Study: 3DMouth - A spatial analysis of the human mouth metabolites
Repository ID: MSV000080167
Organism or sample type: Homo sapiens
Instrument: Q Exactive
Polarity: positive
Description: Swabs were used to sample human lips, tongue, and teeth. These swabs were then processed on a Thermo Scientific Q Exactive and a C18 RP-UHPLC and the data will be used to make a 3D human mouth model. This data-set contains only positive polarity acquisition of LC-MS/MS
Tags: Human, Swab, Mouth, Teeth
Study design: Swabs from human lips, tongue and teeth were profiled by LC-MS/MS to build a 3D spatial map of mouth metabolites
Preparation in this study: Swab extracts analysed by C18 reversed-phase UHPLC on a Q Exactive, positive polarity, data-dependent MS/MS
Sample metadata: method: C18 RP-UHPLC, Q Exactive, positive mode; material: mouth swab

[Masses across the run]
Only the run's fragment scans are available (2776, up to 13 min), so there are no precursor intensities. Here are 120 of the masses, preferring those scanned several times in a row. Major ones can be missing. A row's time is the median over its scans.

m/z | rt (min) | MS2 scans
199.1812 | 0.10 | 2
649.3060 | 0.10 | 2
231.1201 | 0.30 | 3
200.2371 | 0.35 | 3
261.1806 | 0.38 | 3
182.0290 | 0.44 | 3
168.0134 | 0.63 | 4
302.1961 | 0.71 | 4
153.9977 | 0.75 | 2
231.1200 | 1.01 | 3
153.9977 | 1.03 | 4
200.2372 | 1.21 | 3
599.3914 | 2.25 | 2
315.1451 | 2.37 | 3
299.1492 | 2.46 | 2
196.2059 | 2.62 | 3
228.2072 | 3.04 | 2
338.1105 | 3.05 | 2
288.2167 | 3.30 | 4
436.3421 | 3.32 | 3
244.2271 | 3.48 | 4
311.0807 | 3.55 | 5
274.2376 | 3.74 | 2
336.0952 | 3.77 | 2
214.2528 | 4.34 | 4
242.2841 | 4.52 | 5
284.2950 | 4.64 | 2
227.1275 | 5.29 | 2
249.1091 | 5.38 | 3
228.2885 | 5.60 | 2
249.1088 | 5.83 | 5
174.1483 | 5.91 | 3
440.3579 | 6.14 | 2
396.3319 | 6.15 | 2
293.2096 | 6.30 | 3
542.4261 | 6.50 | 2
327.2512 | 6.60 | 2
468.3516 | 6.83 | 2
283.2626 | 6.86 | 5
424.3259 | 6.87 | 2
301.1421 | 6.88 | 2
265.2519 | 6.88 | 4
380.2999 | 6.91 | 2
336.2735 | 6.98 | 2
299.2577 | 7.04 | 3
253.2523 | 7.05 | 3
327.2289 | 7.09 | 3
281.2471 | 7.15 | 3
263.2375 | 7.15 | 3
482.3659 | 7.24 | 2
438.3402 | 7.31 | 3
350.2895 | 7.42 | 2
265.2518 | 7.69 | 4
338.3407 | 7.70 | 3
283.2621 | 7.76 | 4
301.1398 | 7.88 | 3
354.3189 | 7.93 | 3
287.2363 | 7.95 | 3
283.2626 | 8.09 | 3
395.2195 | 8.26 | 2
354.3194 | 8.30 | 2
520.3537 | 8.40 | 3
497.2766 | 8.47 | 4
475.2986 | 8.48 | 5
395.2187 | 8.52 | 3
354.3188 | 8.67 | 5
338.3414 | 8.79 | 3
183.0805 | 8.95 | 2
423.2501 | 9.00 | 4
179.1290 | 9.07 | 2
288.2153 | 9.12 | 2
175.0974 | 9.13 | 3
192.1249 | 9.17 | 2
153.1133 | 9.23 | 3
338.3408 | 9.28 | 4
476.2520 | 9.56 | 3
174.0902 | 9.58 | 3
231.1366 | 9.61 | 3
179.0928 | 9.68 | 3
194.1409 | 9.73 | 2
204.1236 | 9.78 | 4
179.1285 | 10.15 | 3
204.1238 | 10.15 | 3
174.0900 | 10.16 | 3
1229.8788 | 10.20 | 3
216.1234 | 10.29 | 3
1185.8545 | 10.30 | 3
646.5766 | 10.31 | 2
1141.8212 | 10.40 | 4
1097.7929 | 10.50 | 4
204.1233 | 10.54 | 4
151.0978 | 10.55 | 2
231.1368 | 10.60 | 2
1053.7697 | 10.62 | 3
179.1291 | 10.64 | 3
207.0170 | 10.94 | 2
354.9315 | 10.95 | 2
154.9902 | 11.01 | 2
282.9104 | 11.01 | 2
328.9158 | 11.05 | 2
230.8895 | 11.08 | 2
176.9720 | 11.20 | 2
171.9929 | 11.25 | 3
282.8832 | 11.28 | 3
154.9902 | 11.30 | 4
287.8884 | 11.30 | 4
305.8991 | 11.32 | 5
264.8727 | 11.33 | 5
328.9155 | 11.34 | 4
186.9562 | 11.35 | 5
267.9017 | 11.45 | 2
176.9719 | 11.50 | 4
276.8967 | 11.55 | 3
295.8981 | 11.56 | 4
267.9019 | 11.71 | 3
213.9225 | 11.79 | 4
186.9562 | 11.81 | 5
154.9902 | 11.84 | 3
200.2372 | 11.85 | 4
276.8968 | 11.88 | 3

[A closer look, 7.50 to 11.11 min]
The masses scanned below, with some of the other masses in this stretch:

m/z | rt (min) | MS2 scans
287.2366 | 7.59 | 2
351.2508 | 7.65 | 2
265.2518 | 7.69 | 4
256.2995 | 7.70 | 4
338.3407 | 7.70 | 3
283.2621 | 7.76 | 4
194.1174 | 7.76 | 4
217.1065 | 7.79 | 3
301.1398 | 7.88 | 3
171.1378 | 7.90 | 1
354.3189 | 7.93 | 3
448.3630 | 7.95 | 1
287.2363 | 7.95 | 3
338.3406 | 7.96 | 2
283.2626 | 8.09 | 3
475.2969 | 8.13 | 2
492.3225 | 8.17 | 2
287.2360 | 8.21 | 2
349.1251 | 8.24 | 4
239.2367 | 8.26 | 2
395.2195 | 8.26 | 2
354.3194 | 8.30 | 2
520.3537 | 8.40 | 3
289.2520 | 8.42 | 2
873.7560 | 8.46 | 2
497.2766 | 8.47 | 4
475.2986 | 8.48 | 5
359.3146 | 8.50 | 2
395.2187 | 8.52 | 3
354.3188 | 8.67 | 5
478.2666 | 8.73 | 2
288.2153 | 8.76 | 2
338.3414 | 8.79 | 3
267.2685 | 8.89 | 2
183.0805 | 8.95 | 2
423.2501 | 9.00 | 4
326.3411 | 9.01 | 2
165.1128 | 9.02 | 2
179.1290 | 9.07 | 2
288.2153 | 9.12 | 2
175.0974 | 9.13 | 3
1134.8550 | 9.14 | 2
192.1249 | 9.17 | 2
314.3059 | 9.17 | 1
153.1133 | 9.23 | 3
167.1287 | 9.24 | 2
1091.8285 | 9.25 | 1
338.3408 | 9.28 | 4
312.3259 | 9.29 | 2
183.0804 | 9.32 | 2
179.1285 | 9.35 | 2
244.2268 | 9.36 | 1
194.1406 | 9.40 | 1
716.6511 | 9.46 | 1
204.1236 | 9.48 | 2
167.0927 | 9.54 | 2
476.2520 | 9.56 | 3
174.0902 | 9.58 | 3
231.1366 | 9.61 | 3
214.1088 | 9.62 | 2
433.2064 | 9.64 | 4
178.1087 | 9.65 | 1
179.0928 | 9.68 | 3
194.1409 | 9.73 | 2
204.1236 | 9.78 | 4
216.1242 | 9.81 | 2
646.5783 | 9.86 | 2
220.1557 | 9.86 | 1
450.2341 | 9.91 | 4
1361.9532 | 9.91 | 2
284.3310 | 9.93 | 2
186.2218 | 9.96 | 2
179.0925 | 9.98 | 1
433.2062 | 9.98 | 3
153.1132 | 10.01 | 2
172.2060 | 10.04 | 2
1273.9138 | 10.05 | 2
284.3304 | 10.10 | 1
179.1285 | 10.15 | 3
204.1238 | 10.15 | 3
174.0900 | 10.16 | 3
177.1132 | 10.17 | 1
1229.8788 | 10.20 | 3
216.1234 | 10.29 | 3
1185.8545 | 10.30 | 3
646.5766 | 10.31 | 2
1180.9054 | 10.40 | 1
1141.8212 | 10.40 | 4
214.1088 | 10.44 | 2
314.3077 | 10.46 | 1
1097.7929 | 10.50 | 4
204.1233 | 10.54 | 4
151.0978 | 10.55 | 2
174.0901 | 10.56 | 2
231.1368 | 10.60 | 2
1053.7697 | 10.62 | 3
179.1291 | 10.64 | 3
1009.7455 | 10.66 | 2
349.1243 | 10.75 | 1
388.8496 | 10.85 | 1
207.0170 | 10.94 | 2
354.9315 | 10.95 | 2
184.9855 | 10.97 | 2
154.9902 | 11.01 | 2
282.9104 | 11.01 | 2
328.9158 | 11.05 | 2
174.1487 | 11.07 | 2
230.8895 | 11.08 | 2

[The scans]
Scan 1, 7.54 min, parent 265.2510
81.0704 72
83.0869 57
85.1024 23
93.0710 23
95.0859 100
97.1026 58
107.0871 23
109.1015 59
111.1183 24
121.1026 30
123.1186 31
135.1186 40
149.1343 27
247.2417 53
Composition C18H33O+; not identified further. (p = 1.00).
Annotated peaks:
247.2417 = C18H31+ loss of H2O
149.1343 = C11H17+ loss of C7H16O
135.1186 = C10H15+ loss of C8H18O
123.1186 = C9H15+ loss of C9H18O
121.1026 = C9H13+ loss of C9H20O
111.1183 = C8H15+ loss of C10H18O
109.1015 = C8H13+ loss of C10H20O
107.0871 = C8H11+ loss of C10H22O
97.1026 = C7H13+ loss of C11H20O
95.0859 = C7H11+ loss of C11H22O
93.0710 = C7H9+ loss of C11H24O
85.1024 = C6H13+ loss of C12H20O
83.0869 = C6H11+ loss of C12H22O
81.0704 = C6H9+ loss of C12H24O

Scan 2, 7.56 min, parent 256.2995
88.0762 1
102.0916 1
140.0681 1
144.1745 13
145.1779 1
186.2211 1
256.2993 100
Composition C17H38N+; not identified further. (p = 1.00). Likely class: Organonitrogen compounds.
Annotated peaks:
256.2993 = C17H38N+ precursor
186.2211 = C12H28N+ loss of C5H10
144.1745 = C9H22N+ loss of C8H16

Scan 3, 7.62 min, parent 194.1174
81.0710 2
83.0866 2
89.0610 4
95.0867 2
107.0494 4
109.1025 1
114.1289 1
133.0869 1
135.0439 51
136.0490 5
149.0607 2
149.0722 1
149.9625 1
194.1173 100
Composition C11H16NO2+; not identified further. (p = 0.99).
Annotated peaks:
194.1173 = C11H16NO2+ precursor
135.0439 = C8H7O2+ loss of C3H9N
107.0494 = C7H7O+ loss of C4H9NO

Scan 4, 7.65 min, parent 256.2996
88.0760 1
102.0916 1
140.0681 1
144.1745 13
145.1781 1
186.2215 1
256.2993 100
Composition C17H38N+; not identified further. (p = 1.00). Likely class: Organonitrogen compounds.
Annotated peaks:
256.2993 = C17H38N+ precursor
186.2215 = C12H28N+ loss of C5H10
144.1745 = C9H22N+ loss of C8H16

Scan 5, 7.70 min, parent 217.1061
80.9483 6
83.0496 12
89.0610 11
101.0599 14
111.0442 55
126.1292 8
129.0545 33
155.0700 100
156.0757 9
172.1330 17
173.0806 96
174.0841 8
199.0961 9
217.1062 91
Composition C10H17O5+; not identified further. (p = 0.99).
Annotated peaks:
217.1062 = C10H17O5+ precursor
199.0961 = C10H15O4+ loss of H2O
173.0806 = C8H13O4+ loss of C2H4O
155.0700 = C8H11O3+ loss of C2H6O2
129.0545 = C6H9O3+ loss of C4H8O2
111.0442 = C6H7O2+ loss of C4H10O3
101.0599 = C5H9O2+ loss of C5H8O3
89.0610 = C4H9O2+ loss of C6H8O3
83.0496 = C5H7O+ loss of C5H10O4

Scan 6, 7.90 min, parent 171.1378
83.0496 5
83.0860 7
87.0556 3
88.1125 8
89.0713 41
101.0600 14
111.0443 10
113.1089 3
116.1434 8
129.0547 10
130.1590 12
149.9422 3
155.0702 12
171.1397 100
Tentative composition C10H19O2+.

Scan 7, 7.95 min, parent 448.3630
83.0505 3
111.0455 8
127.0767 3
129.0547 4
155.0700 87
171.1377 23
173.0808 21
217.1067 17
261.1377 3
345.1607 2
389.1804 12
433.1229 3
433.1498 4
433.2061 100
Ion C24H50NO6+, likely [M+NH4]+ of C24H46O6; structure open. (p = 0.76).
Annotated peaks:
217.1067 = C10H17O5+
173.0808 = C8H13O4+
171.1377 = C10H19O2+
155.0700 = C8H11O3+
129.0547 = C6H9O3+
111.0455 = C6H7O2+

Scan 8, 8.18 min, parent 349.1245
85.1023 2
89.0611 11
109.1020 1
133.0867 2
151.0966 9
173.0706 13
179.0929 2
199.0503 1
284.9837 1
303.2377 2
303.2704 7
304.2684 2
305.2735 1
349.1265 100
Small ions: 109.1020 C8H13+, 89.0611 C4H9O2+, 85.1023 C6H13+. Often a marker: 89.0611 (polyethylene glycol unit); isomers are possible. Tentative formulas, best first: C13H21N2O9+ 0.25. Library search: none.

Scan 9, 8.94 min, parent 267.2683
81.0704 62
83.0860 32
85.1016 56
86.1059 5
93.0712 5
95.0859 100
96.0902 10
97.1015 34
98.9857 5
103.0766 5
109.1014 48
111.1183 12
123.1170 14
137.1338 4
Composition C18H35O+; not identified further. (p = 1.00). Likely class: Fatty Acyls.
Candidates for C18H36O2 [M+H-H2O]+, with the chance of each:
stearic acid, CCCCCCCCCCCCCCCCCC(=O)O (0.10)
something else (0.90)
Annotated peaks:
137.1338 = C10H17+ loss of C8H18O
123.1170 = C9H15+ loss of C9H20O
111.1183 = C8H15+ loss of C10H20O
109.1014 = C8H13+ loss of C10H22O
97.1015 = C7H13+ loss of C11H22O
95.0859 = C7H11+ loss of C11H24O
93.0712 = C7H9+
85.1016 = C6H13+ loss of C12H22O
83.0860 = C6H11+ loss of C12H24O
81.0704 = C6H9+ loss of C12H26O

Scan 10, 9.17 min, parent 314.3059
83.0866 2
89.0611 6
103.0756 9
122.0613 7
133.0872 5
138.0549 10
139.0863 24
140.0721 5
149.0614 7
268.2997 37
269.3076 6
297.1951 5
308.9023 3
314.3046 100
Composition C19H40NO2+; not identified further. A better scan would help confirm this.

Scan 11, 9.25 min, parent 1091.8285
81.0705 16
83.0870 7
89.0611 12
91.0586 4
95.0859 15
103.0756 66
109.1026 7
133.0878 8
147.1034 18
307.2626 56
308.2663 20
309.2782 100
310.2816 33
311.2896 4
Small ions: 109.1026 C8H13+, 89.0611 C4H9O2+, 83.0870 C6H11+, 81.0705 C6H9+. No formula scored well. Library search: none.

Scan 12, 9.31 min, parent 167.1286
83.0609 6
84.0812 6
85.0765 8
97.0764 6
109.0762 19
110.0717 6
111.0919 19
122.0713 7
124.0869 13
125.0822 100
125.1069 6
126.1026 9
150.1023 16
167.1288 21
Ion C8H15N4+, likely [M+H]+ of C8H14N4; structure open. (p = 0.88).
Annotated peaks:
167.1288 = C8H15N4+ precursor
150.1023 = C8H12N3+ loss of NH3
126.1026 = C6H12N3+ loss of C2H3N
125.1069 = C7H13N2+ loss of CH2N2
125.0822 = C5H9N4+ loss of C3H6
124.0869 = C6H10N3+ loss of C2H5N
122.0713 = C6H8N3+ loss of C2H7N
111.0919 = C6H11N2+ loss of C2H4N2
110.0717 = C5H8N3+ loss of C3H7N
109.0762 = C6H9N2+ loss of C2H6N2
97.0764 = C5H9N2+ loss of C3H6N2
85.0765 = C4H9N2+ loss of C4H6N2
84.0812 = C5H10N+ loss of C3H5N3
83.0609 = C4H7N2+ loss of C4H8N2

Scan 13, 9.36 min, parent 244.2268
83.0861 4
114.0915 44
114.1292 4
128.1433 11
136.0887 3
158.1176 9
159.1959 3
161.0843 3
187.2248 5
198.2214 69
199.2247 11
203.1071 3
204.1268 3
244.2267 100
Ion C14H30NO2+, likely [M+H]+ of C14H29NO2; structure open. (p = 0.97). Likely class: Carboxylic acids and derivatives.
Candidates for C14H29NO2 [M+H]+, with the chance of each:
CCCCCCCCNC(C(=O)O)C(C)CC (0.09)
CCCCCCNC(CCCCCC)C(=O)O (in silico) (0.03)
something else (0.88)
Annotated peaks:
244.2267 = C14H30NO2+ precursor
198.2214 = C13H28N+ loss of CH2O2
158.1176 = C8H16NO2+ loss of C6H14
128.1433 = C8H18N+ loss of C6H12O2
114.1292 = C7H16N+ loss of C7H14O2
114.0915 = C6H12NO+ loss of C8H18O
83.0861 = C6H11+ loss of C8H19NO2

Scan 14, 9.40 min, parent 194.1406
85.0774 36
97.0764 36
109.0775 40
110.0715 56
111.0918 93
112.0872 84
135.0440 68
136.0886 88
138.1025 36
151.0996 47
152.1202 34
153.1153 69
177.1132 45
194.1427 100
Composition C9H16N5+; not identified further. (p = 1.00).
Annotated peaks:
194.1427 = C9H16N5+ precursor
153.1153 = C7H13N4+ loss of C2H3N
152.1202 = C8H14N3+ loss of CH2N2
151.0996 = C7H11N4+ loss of C2H5N
138.1025 = C7H12N3+ loss of C2H4N2
136.0886 = C7H10N3+ loss of C2H6N2
112.0872 = C5H10N3+ loss of C4H6N2
111.0918 = C6H11N2+ loss of C3H5N3
110.0715 = C5H8N3+ loss of C4H8N2
109.0775 = C6H9N2+ loss of C3H7N3
97.0764 = C5H9N2+ loss of C4H7N3
85.0774 = C4H9N2+ loss of C5H7N3

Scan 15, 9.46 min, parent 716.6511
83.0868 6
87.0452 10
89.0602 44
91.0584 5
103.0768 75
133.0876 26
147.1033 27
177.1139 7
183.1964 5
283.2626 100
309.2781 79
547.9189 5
Tentative composition C46H87NO2P+.

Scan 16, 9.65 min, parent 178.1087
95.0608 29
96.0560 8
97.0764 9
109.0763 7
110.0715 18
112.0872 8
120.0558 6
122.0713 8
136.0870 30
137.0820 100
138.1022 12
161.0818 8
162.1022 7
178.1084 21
Composition C8H12N5+; not identified further. (p = 1.00).
Annotated peaks:
178.1084 = C8H12N5+ precursor
161.0818 = C8H9N4+ loss of NH3
138.1022 = C7H12N3+ loss of CN2
137.0820 = C6H9N4+ loss of C2H3N
136.0870 = C7H10N3+ loss of CH2N2
122.0713 = C6H8N3+ loss of C2H4N2
120.0558 = C6H6N3+ loss of C2H6N2
112.0872 = C5H10N3+ loss of C3H2N2
110.0715 = C5H8N3+ loss of C3H4N2
109.0763 = C6H9N2+ loss of C2H3N3
97.0764 = C5H9N2+ loss of C3H3N3
96.0560 = C4H6N3+ loss of C4H6N2
95.0608 = C5H7N2+ loss of C3H5N3

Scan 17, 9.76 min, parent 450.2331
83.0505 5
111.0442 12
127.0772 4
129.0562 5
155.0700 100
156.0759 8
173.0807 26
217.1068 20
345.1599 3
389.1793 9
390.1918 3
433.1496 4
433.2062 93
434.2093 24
[M+NH4]+ of C20H32O10, probably 1,4,7,14,17,20-hexaoxacyclohexacosane-8,13,21,26-tetrone, O=C1CCCCC(=O)OCCOCCOC(=O)CCCCC(=O)OCCOCCO1. (p = 0.74). Likely class: Carboxylic acids and derivatives.
Candidates for C20H32O10 [M+NH4]+, with the chance of each:
1,4,7,14,17,20-hexaoxacyclohexacosane-8,13,21,26-tetrone, O=C1CCCCC(=O)OCCOCCOC(=O)CCCCC(=O)OCCOCCO1 (0.74)
something else (0.26)
Annotated peaks:
433.2062 = C20H33O10+ loss of NH3
389.1793 = C18H29O9+ loss of C2H7NO
217.1068 = C10H17O5+
173.0807 = C8H13O4+
155.0700 = C8H11O3+
129.0562 = C6H9O3+
111.0442 = C6H7O2+
83.0505 = C5H7O+

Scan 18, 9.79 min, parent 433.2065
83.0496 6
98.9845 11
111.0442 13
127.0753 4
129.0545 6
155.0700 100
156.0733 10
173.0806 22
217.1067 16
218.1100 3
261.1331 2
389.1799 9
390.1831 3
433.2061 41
[M+H]+ of C20H32O10; best candidate, uncertain: 1,4,7,14,17,20-hexaoxacyclohexacosane-8,13,21,26-tetrone, O=C1CCCCC(=O)OCCOCCOC(=O)CCCCC(=O)OCCOCCO1. (p = 0.67). Likely class: Carboxylic acids and derivatives.
Candidates for C20H32O10 [M+H]+, with the chance of each:
1,4,7,14,17,20-hexaoxacyclohexacosane-8,13,21,26-tetrone, O=C1CCCCC(=O)OCCOCCOC(=O)CCCCC(=O)OCCOCCO1 (0.67)
something else (0.33)
Annotated peaks:
433.2061 = C20H33O10+ precursor
389.1799 = C18H29O9+ loss of C2H4O
217.1067 = C10H17O5+
173.0806 = C8H13O4+
155.0700 = C8H11O3+
129.0545 = C6H9O3+
127.0753 = C7H11O2+
111.0442 = C6H7O2+
83.0496 = C5H7O+

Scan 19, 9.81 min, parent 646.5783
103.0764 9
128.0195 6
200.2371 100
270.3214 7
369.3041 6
Tentative formulas, best first: C41H76NO4+ 0.68. Under C41H76NO4+: peaks explained: 369.3041 C22H41O4+, 200.2371 C13H30N+, 103.0764 C5H11O2+. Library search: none.

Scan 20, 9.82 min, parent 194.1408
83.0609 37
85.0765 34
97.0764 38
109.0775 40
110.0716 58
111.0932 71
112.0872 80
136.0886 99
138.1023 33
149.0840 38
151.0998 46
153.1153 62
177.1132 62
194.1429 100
Composition C9H16N5+; not identified further. (p = 1.00).
Annotated peaks:
194.1429 = C9H16N5+ precursor
153.1153 = C7H13N4+ loss of C2H3N
151.0998 = C7H11N4+ loss of C2H5N
149.0840 = C7H9N4+ loss of C2H7N
138.1023 = C7H12N3+ loss of C2H4N2
136.0886 = C7H10N3+ loss of C2H6N2
112.0872 = C5H10N3+ loss of C4H6N2
111.0932 = C6H11N2+ loss of C3H5N3
110.0716 = C5H8N3+ loss of C4H8N2
109.0775 = C6H9N2+ loss of C3H7N3
97.0764 = C5H9N2+ loss of C4H7N3
85.0765 = C4H9N2+ loss of C5H7N3
83.0609 = C4H7N2+ loss of C5H9N3

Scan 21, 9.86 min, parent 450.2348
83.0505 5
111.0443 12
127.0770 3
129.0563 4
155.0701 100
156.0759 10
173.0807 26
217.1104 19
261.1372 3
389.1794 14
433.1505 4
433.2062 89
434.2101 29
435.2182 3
[M+NH4]+ of C20H32O10, probably 1,4,7,14,17,20-hexaoxacyclohexacosane-8,13,21,26-tetrone, O=C1CCCCC(=O)OCCOCCOC(=O)CCCCC(=O)OCCOCCO1. (p = 0.74). Likely class: Carboxylic acids and derivatives.
Candidates for C20H32O10 [M+NH4]+, with the chance of each:
1,4,7,14,17,20-hexaoxacyclohexacosane-8,13,21,26-tetrone, O=C1CCCCC(=O)OCCOCCOC(=O)CCCCC(=O)OCCOCCO1 (0.74)
something else (0.26)
Annotated peaks:
433.2062 = C20H33O10+ loss of NH3
389.1794 = C18H29O9+ loss of C2H7NO
173.0807 = C8H13O4+
155.0701 = C8H11O3+
129.0563 = C6H9O3+
111.0443 = C6H7O2+
83.0505 = C5H7O+

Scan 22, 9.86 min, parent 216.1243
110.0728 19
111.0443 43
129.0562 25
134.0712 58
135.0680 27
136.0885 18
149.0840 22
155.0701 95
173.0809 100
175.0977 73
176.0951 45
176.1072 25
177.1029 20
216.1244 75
Tentative composition C9H15N5Na+. Another ion of the same compound would help confirm this. (p = 0.78).
Annotated peaks:
216.1244 = C9H15N5Na+ precursor
173.0809 = C7H10N4Na+ loss of C2H5N
149.0840 = C7H9N4+ loss of C2H6NNa
136.0885 = C7H10N3+ loss of C2H5N2Na
135.0680 = C6H7N4+ loss of C3H8NNa
134.0712 = C7H8N3+ loss of C2H7N2Na
110.0728 = C5H8N3+ loss of C4H7N2Na

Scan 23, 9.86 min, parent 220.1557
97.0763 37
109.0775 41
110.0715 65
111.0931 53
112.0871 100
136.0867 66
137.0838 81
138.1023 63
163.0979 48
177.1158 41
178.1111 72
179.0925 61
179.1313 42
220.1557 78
Tentative composition C11H18N5+. (p = 0.52).
Annotated peaks:
220.1557 = C11H18N5+ precursor
179.1313 = C9H15N4+ loss of C2H3N
178.1111 = C8H12N5+ loss of C3H6
177.1158 = C9H13N4+ loss of C2H5N
163.0979 = C8H11N4+ loss of C3H7N
138.1023 = C7H12N3+ loss of C4H6N2
137.0838 = C6H9N4+ loss of C5H9N
136.0867 = C7H10N3+ loss of C4H8N2
112.0871 = C5H10N3+ loss of C6H8N2
111.0931 = C6H11N2+ loss of C5H7N3
110.0715 = C5H8N3+ loss of C6H10N2
109.0775 = C6H9N2+ loss of C5H9N3
97.0763 = C5H9N2+ loss of C6H9N3

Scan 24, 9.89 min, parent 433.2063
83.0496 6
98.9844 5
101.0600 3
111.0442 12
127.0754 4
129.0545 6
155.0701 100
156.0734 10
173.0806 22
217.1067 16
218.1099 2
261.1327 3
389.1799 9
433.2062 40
[M+H]+ of C20H32O10; best candidate, uncertain: 1,4,7,14,17,20-hexaoxacyclohexacosane-8,13,21,26-tetrone, O=C1CCCCC(=O)OCCOCCOC(=O)CCCCC(=O)OCCOCCO1. (p = 0.67). Likely class: Carboxylic acids and derivatives.
Candidates for C20H32O10 [M+H]+, with the chance of each:
1,4,7,14,17,20-hexaoxacyclohexacosane-8,13,21,26-tetrone, O=C1CCCCC(=O)OCCOCCOC(=O)CCCCC(=O)OCCOCCO1 (0.67)
something else (0.33)
Annotated peaks:
433.2062 = C20H33O10+ precursor
389.1799 = C18H29O9+ loss of C2H4O
217.1067 = C10H17O5+
173.0806 = C8H13O4+
155.0701 = C8H11O3+
129.0545 = C6H9O3+
127.0754 = C7H11O2+
111.0442 = C6H7O2+
83.0496 = C5H7O+

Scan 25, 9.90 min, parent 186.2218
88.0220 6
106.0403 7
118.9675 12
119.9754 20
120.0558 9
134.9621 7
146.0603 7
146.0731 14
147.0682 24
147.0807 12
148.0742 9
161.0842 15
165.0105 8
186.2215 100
Tentative composition C12H28N+. Possibly formed in the source.

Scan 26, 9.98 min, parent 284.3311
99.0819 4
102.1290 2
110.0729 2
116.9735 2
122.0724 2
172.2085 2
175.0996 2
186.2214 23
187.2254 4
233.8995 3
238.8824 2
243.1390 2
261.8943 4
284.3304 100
Tentative composition C19H42N+. A better scan would help confirm this. (p = 0.81).
Annotated peaks:
284.3304 = C19H42N+ precursor
186.2214 = C12H28N+ loss of C7H14
172.2085 = C11H26N+ loss of C8H16
102.1290 = C6H16N+ loss of C13H26

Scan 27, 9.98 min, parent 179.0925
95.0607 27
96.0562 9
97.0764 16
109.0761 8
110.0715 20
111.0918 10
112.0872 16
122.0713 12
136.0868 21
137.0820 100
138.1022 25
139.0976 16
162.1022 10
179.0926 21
Ion C8H11N4O+, likely [M+H]+ of C8H10N4O; structure open. (p = 0.85).
Annotated peaks:
179.0926 = C8H11N4O+ precursor
137.0820 = C6H9N4+ loss of C2H2O
136.0868 = C7H10N3+ loss of HNCO
122.0713 = C6H8N3+ loss of C2H3NO
112.0872 = C5H10N3+ loss of C3HNO
111.0918 = C6H11N2+ loss of C2N2O
110.0715 = C5H8N3+ loss of C3H3NO
109.0761 = C6H9N2+ loss of C2H2N2O
97.0764 = C5H9N2+ loss of C3H2N2O
96.0562 = C4H6N3+ loss of C4H5NO
95.0607 = C5H7N2+ loss of C3H4N2O

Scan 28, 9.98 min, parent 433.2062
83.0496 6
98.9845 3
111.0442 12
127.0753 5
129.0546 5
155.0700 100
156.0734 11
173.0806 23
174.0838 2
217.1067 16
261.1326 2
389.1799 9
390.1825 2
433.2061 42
[M+H]+ of C20H32O10; best candidate, uncertain: 1,4,7,14,17,20-hexaoxacyclohexacosane-8,13,21,26-tetrone, O=C1CCCCC(=O)OCCOCCOC(=O)CCCCC(=O)OCCOCCO1. (p = 0.67). Likely class: Carboxylic acids and derivatives.
Candidates for C20H32O10 [M+H]+, with the chance of each:
1,4,7,14,17,20-hexaoxacyclohexacosane-8,13,21,26-tetrone, O=C1CCCCC(=O)OCCOCCOC(=O)CCCCC(=O)OCCOCCO1 (0.67)
something else (0.33)
Annotated peaks:
433.2061 = C20H33O10+ precursor
389.1799 = C18H29O9+ loss of C2H4O
217.1067 = C10H17O5+
173.0806 = C8H13O4+
155.0700 = C8H11O3+
129.0546 = C6H9O3+
127.0753 = C7H11O2+
111.0442 = C6H7O2+
83.0496 = C5H7O+

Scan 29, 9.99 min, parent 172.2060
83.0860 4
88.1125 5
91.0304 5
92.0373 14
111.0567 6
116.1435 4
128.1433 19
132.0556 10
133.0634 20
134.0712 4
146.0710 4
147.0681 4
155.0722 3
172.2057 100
Tentative composition C11H26N+. This spectrum alone may not be enough to confirm it.

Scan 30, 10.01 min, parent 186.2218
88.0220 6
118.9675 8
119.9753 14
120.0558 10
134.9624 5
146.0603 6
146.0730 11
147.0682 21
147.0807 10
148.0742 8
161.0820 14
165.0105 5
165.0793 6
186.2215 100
Tentative composition C12H28N+. Possibly formed in the source.

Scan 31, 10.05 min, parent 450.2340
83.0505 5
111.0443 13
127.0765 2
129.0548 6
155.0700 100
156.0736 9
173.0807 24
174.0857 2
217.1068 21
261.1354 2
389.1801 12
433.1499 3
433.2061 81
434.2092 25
[M+NH4]+ of C20H32O10, probably 1,4,7,14,17,20-hexaoxacyclohexacosane-8,13,21,26-tetrone, O=C1CCCCC(=O)OCCOCCOC(=O)CCCCC(=O)OCCOCCO1. (p = 0.74). Likely class: Carboxylic acids and derivatives.
Candidates for C20H32O10 [M+NH4]+, with the chance of each:
1,4,7,14,17,20-hexaoxacyclohexacosane-8,13,21,26-tetrone, O=C1CCCCC(=O)OCCOCCOC(=O)CCCCC(=O)OCCOCCO1 (0.74)
something else (0.26)
Annotated peaks:
433.2061 = C20H33O10+ loss of NH3
389.1801 = C18H29O9+ loss of C2H7NO
217.1068 = C10H17O5+
173.0807 = C8H13O4+
155.0700 = C8H11O3+
129.0548 = C6H9O3+
111.0443 = C6H7O2+
83.0505 = C5H7O+

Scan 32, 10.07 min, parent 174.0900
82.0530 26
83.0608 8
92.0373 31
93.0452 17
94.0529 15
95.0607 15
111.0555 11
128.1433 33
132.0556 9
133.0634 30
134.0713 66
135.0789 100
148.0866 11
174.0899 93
No formula scored well. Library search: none.

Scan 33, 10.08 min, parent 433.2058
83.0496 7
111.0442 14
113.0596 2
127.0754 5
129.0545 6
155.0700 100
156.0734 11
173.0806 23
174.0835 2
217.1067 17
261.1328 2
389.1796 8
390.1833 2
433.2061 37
[M+H]+ of C20H32O10; best candidate, uncertain: 1,4,7,14,17,20-hexaoxacyclohexacosane-8,13,21,26-tetrone, O=C1CCCCC(=O)OCCOCCOC(=O)CCCCC(=O)OCCOCCO1. (p = 0.67). Likely class: Carboxylic acids and derivatives.
Candidates for C20H32O10 [M+H]+, with the chance of each:
1,4,7,14,17,20-hexaoxacyclohexacosane-8,13,21,26-tetrone, O=C1CCCCC(=O)OCCOCCOC(=O)CCCCC(=O)OCCOCCO1 (0.67)
something else (0.33)
Annotated peaks:
433.2061 = C20H33O10+ precursor
389.1796 = C18H29O9+ loss of C2H4O
217.1067 = C10H17O5+
173.0806 = C8H13O4+
155.0700 = C8H11O3+
129.0545 = C6H9O3+
127.0754 = C7H11O2+
111.0442 = C6H7O2+
83.0496 = C5H7O+

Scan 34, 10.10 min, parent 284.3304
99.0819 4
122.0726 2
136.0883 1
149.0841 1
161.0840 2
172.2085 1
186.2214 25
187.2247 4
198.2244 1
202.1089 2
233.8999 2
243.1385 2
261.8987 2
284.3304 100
Tentative composition C19H42N+. A better scan would help confirm this. (p = 0.81).
Annotated peaks:
284.3304 = C19H42N+ precursor
198.2244 = C13H28N+ loss of C6H14
186.2214 = C12H28N+ loss of C7H14
172.2085 = C11H26N+ loss of C8H16

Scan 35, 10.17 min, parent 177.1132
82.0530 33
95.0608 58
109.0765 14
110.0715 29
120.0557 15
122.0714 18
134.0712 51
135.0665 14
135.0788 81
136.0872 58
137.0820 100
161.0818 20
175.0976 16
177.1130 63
Composition C9H13N4+; not identified further. (p = 0.99).
Annotated peaks:
177.1130 = C9H13N4+ precursor
161.0818 = C8H9N4+ loss of CH4
137.0820 = C6H9N4+ loss of C3H4
136.0872 = C7H10N3+ loss of C2H3N
135.0665 = C6H7N4+ loss of C3H6
134.0712 = C7H8N3+ loss of C2H5N
122.0714 = C6H8N3+ loss of C3H5N
120.0557 = C6H6N3+ loss of C3H7N
110.0715 = C5H8N3+ loss of C4H5N
109.0765 = C6H9N2+ loss of C3H4N2
95.0608 = C5H7N2+ loss of C4H6N2

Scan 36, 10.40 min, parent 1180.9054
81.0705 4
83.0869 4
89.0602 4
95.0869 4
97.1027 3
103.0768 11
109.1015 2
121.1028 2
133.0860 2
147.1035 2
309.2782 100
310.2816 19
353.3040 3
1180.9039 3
Tentative composition C64H126NO17+. (p = 0.57).
Candidates for C64H122O17 [M+NH4]+, with the chance of each:
CCCCCCCCC=CCCCCCCCC(=O)OCCOCCOCCOCCOCCOCCOCCOCCOCCOCCOCCOCCOCCOCCOC(=O)CCCCCCCC=CCCCCCCCC (in silico) (0.17)
something else (0.83)
Annotated peaks:
1180.9039 = C64H126NO17+ precursor
309.2782 = C20H37O2+
103.0768 = C5H11O2+
81.0705 = C6H9+

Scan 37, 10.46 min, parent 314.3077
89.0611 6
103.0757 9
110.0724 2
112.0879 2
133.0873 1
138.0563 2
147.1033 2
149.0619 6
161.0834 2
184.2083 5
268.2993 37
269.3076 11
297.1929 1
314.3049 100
Ion C19H40NO2+, likely [M+H]+ of C19H39NO2; structure open. (p = 0.93).
Candidates for C19H39NO2 [M+H]+, with the chance of each:
CCCCCCCCCCCCCNC(C(=O)O)C(C)CC (0.13)
CCCCCCCCCCCCNC(CCCCC)C(=O)O (in silico) (0.04)
CCCCCCCCCCCC(NCCCCCC)C(=O)O (in silico) (0.04)
2-(heptadecylamino)acetic acid, CCCCCCCCCCCCCCCCCNCC(=O)O (0.03)
something else (0.76)
Annotated peaks:
314.3049 = C19H40NO2+ precursor
268.2993 = C18H38N+ loss of CH2O2
184.2083 = C12H26N+ loss of C7H14O2
103.0757 = C5H11O2+

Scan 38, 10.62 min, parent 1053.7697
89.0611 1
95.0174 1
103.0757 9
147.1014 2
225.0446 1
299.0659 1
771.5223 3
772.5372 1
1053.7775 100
Ion C58H110NaO14+, likely [M+Na]+ of C58H110O14; structure open. Another ion of the same compound would help confirm this. (p = 0.78).
Annotated peaks:
1053.7775 = C58H110NaO14+ precursor
147.1014 = C7H15O3+
103.0757 = C5H11O2+

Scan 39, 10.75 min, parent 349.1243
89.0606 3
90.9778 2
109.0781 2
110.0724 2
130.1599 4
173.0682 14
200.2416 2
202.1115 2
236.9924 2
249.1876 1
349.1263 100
Small ions: 130.1599 C8H20N+, 109.0781 C6H9N2+, 89.0606 C4H9O2+. Often a marker: 89.0606 (polyethylene glycol unit); isomers are possible. Tentative formulas, best first: C13H21N2O9+ 0.18. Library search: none.

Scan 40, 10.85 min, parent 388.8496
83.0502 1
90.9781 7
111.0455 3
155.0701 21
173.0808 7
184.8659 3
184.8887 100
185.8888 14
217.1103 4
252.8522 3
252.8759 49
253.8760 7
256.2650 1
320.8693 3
Likely inorganic or metal-containing ion. (p = 0.80)

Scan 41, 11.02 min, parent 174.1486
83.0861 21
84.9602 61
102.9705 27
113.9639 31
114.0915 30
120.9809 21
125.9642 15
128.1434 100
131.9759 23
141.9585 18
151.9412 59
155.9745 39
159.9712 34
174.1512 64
Ion C9H20NO2+, likely [M+H]+ of C9H19NO2; structure open. Much of the strong signal is not assigned to this ion.

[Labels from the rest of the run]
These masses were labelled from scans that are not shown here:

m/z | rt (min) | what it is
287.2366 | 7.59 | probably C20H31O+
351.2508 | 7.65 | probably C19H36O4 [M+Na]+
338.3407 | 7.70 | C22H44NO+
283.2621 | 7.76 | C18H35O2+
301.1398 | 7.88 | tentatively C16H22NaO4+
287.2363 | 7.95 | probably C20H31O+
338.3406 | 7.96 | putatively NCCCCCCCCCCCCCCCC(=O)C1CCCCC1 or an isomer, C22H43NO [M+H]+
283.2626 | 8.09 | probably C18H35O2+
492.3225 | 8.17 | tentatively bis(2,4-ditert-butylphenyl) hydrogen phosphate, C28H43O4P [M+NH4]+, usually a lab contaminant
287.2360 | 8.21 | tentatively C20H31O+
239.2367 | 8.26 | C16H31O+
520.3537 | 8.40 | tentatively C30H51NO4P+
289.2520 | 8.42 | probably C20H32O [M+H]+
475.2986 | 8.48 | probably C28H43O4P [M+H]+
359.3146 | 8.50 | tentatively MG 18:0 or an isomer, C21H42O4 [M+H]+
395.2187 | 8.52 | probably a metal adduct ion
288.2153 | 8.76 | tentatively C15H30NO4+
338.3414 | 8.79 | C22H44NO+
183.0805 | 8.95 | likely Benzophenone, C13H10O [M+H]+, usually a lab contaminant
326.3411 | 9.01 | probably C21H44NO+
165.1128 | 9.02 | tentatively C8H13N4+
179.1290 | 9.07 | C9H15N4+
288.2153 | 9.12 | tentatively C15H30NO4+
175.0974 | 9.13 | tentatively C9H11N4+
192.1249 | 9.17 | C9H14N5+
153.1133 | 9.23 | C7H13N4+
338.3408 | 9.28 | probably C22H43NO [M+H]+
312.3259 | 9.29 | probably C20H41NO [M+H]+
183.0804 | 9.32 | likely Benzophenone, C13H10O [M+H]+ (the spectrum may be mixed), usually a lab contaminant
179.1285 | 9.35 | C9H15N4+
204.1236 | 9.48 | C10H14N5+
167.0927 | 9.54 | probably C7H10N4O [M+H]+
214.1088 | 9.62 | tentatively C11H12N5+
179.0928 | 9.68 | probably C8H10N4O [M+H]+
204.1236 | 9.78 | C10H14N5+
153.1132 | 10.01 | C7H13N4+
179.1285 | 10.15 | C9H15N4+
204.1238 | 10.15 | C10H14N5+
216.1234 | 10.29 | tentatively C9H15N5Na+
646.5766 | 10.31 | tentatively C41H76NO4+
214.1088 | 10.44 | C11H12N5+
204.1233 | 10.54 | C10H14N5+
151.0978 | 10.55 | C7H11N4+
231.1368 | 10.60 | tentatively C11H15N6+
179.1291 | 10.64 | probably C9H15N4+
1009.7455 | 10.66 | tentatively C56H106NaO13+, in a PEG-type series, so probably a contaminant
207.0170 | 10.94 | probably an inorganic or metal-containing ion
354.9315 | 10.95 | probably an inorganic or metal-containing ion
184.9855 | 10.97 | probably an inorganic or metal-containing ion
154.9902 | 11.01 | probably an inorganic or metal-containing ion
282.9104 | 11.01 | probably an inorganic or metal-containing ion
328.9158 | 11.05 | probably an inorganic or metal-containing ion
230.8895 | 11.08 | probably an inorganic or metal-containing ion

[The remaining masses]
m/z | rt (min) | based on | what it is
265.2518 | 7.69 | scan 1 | C18H33O+
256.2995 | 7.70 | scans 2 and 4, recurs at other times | C17H38N+ (perhaps background, or a peak's tail)
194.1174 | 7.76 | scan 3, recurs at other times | C11H16NO2+ (perhaps background, or a peak's tail)
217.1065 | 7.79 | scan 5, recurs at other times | C10H17O5+ (perhaps background, or a peak's tail)
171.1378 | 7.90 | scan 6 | tentatively C10H19O2+
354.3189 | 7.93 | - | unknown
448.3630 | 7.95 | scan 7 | probably C24H46O6 [M+NH4]+
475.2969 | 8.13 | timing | probably [M+H]+ of the molecule that gives 492.3225 (C28H43O4P), usually a lab contaminant
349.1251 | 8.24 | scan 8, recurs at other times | unknown (perhaps background, or a peak's tail)
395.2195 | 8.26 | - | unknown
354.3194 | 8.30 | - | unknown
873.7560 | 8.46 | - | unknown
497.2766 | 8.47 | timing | probably [M+Na]+ of the molecule that gives 475.2986 (C28H43O4P)
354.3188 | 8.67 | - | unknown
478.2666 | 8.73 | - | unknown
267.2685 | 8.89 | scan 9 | C18H35O+
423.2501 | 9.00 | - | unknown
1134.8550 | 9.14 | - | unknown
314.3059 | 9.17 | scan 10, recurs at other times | probably C19H40NO2+ (perhaps background, or a peak's tail)
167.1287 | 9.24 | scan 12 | probably C8H14N4 [M+H]+
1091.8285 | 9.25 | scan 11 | unknown
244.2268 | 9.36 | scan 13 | probably C14H29NO2 [M+H]+
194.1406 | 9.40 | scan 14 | C9H16N5+
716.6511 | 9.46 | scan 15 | tentatively C46H87NO2P+
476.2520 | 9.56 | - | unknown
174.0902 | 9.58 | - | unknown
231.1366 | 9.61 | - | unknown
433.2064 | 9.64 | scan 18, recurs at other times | tentatively 1,4,7,14,17,20-hexaoxacyclohexacosane-8,13,21,26-tetrone, C20H32O10 [M+H]+, usually a lab contaminant (perhaps background, or a peak's tail)
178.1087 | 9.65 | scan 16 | C8H12N5+
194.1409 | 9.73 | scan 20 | C9H16N5+
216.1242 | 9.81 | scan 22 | tentatively C9H15N5Na+
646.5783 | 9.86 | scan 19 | unknown
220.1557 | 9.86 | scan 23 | tentatively C11H18N5+
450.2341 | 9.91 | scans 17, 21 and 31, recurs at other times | likely 1,4,7,14,17,20-hexaoxacyclohexacosane-8,13,21,26-tetrone, C20H32O10 [M+NH4]+, usually a lab contaminant (perhaps background, or a peak's tail)
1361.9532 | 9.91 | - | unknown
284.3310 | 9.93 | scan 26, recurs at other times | tentatively C19H42N+ (perhaps background, or a peak's tail)
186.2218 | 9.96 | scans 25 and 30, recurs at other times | tentatively C12H28N+ (perhaps background, or a peak's tail)
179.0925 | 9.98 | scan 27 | probably C8H10N4O [M+H]+
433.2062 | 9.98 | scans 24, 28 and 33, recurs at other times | tentatively 1,4,7,14,17,20-hexaoxacyclohexacosane-8,13,21,26-tetrone, C20H32O10 [M+H]+, usually a lab contaminant (perhaps background, or a peak's tail)
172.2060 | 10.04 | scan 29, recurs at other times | tentatively C11H26N+ (perhaps background, or a peak's tail)
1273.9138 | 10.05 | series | probably an ethoxylated polymer, in a series with steps of C2H4O
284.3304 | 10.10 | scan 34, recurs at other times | tentatively C19H42N+ (perhaps background, or a peak's tail)
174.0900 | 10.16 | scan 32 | unknown
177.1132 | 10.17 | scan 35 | C9H13N4+
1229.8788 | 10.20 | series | probably an ethoxylated polymer, in a series with steps of C2H4O
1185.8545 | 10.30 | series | probably an ethoxylated polymer, in a series with steps of C2H4O
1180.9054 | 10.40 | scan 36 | tentatively C64H126NO17+
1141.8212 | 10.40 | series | probably an ethoxylated polymer, in a series with steps of C2H4O
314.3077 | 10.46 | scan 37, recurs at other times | probably C19H39NO2 [M+H]+ (perhaps background, or a peak's tail)
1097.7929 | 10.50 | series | probably an ethoxylated polymer, in a series with steps of C2H4O
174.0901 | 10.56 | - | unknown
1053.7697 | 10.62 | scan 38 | probably C58H110O14 [M+Na]+, in a PEG-type series, so probably a contaminant
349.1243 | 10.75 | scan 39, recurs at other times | unknown (perhaps background, or a peak's tail)
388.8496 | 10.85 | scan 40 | probably an inorganic or metal-containing ion
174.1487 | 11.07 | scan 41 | probably C9H19NO2 [M+H]+ (the spectrum may be mixed)

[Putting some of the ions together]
- At 8.17 min, 2 masses probably come from one molecule, tentatively bis(2,4-ditert-butylphenyl) hydrogen phosphate (C28H43O4P), usually a lab contaminant: 492.3225 [M+NH4]+ and 475.2969 [M+H]+.
- At 8.48 min, 2 masses probably come from one molecule, C28H43O4P: 475.2986 [M+H]+ and 497.2766 [M+Na]+.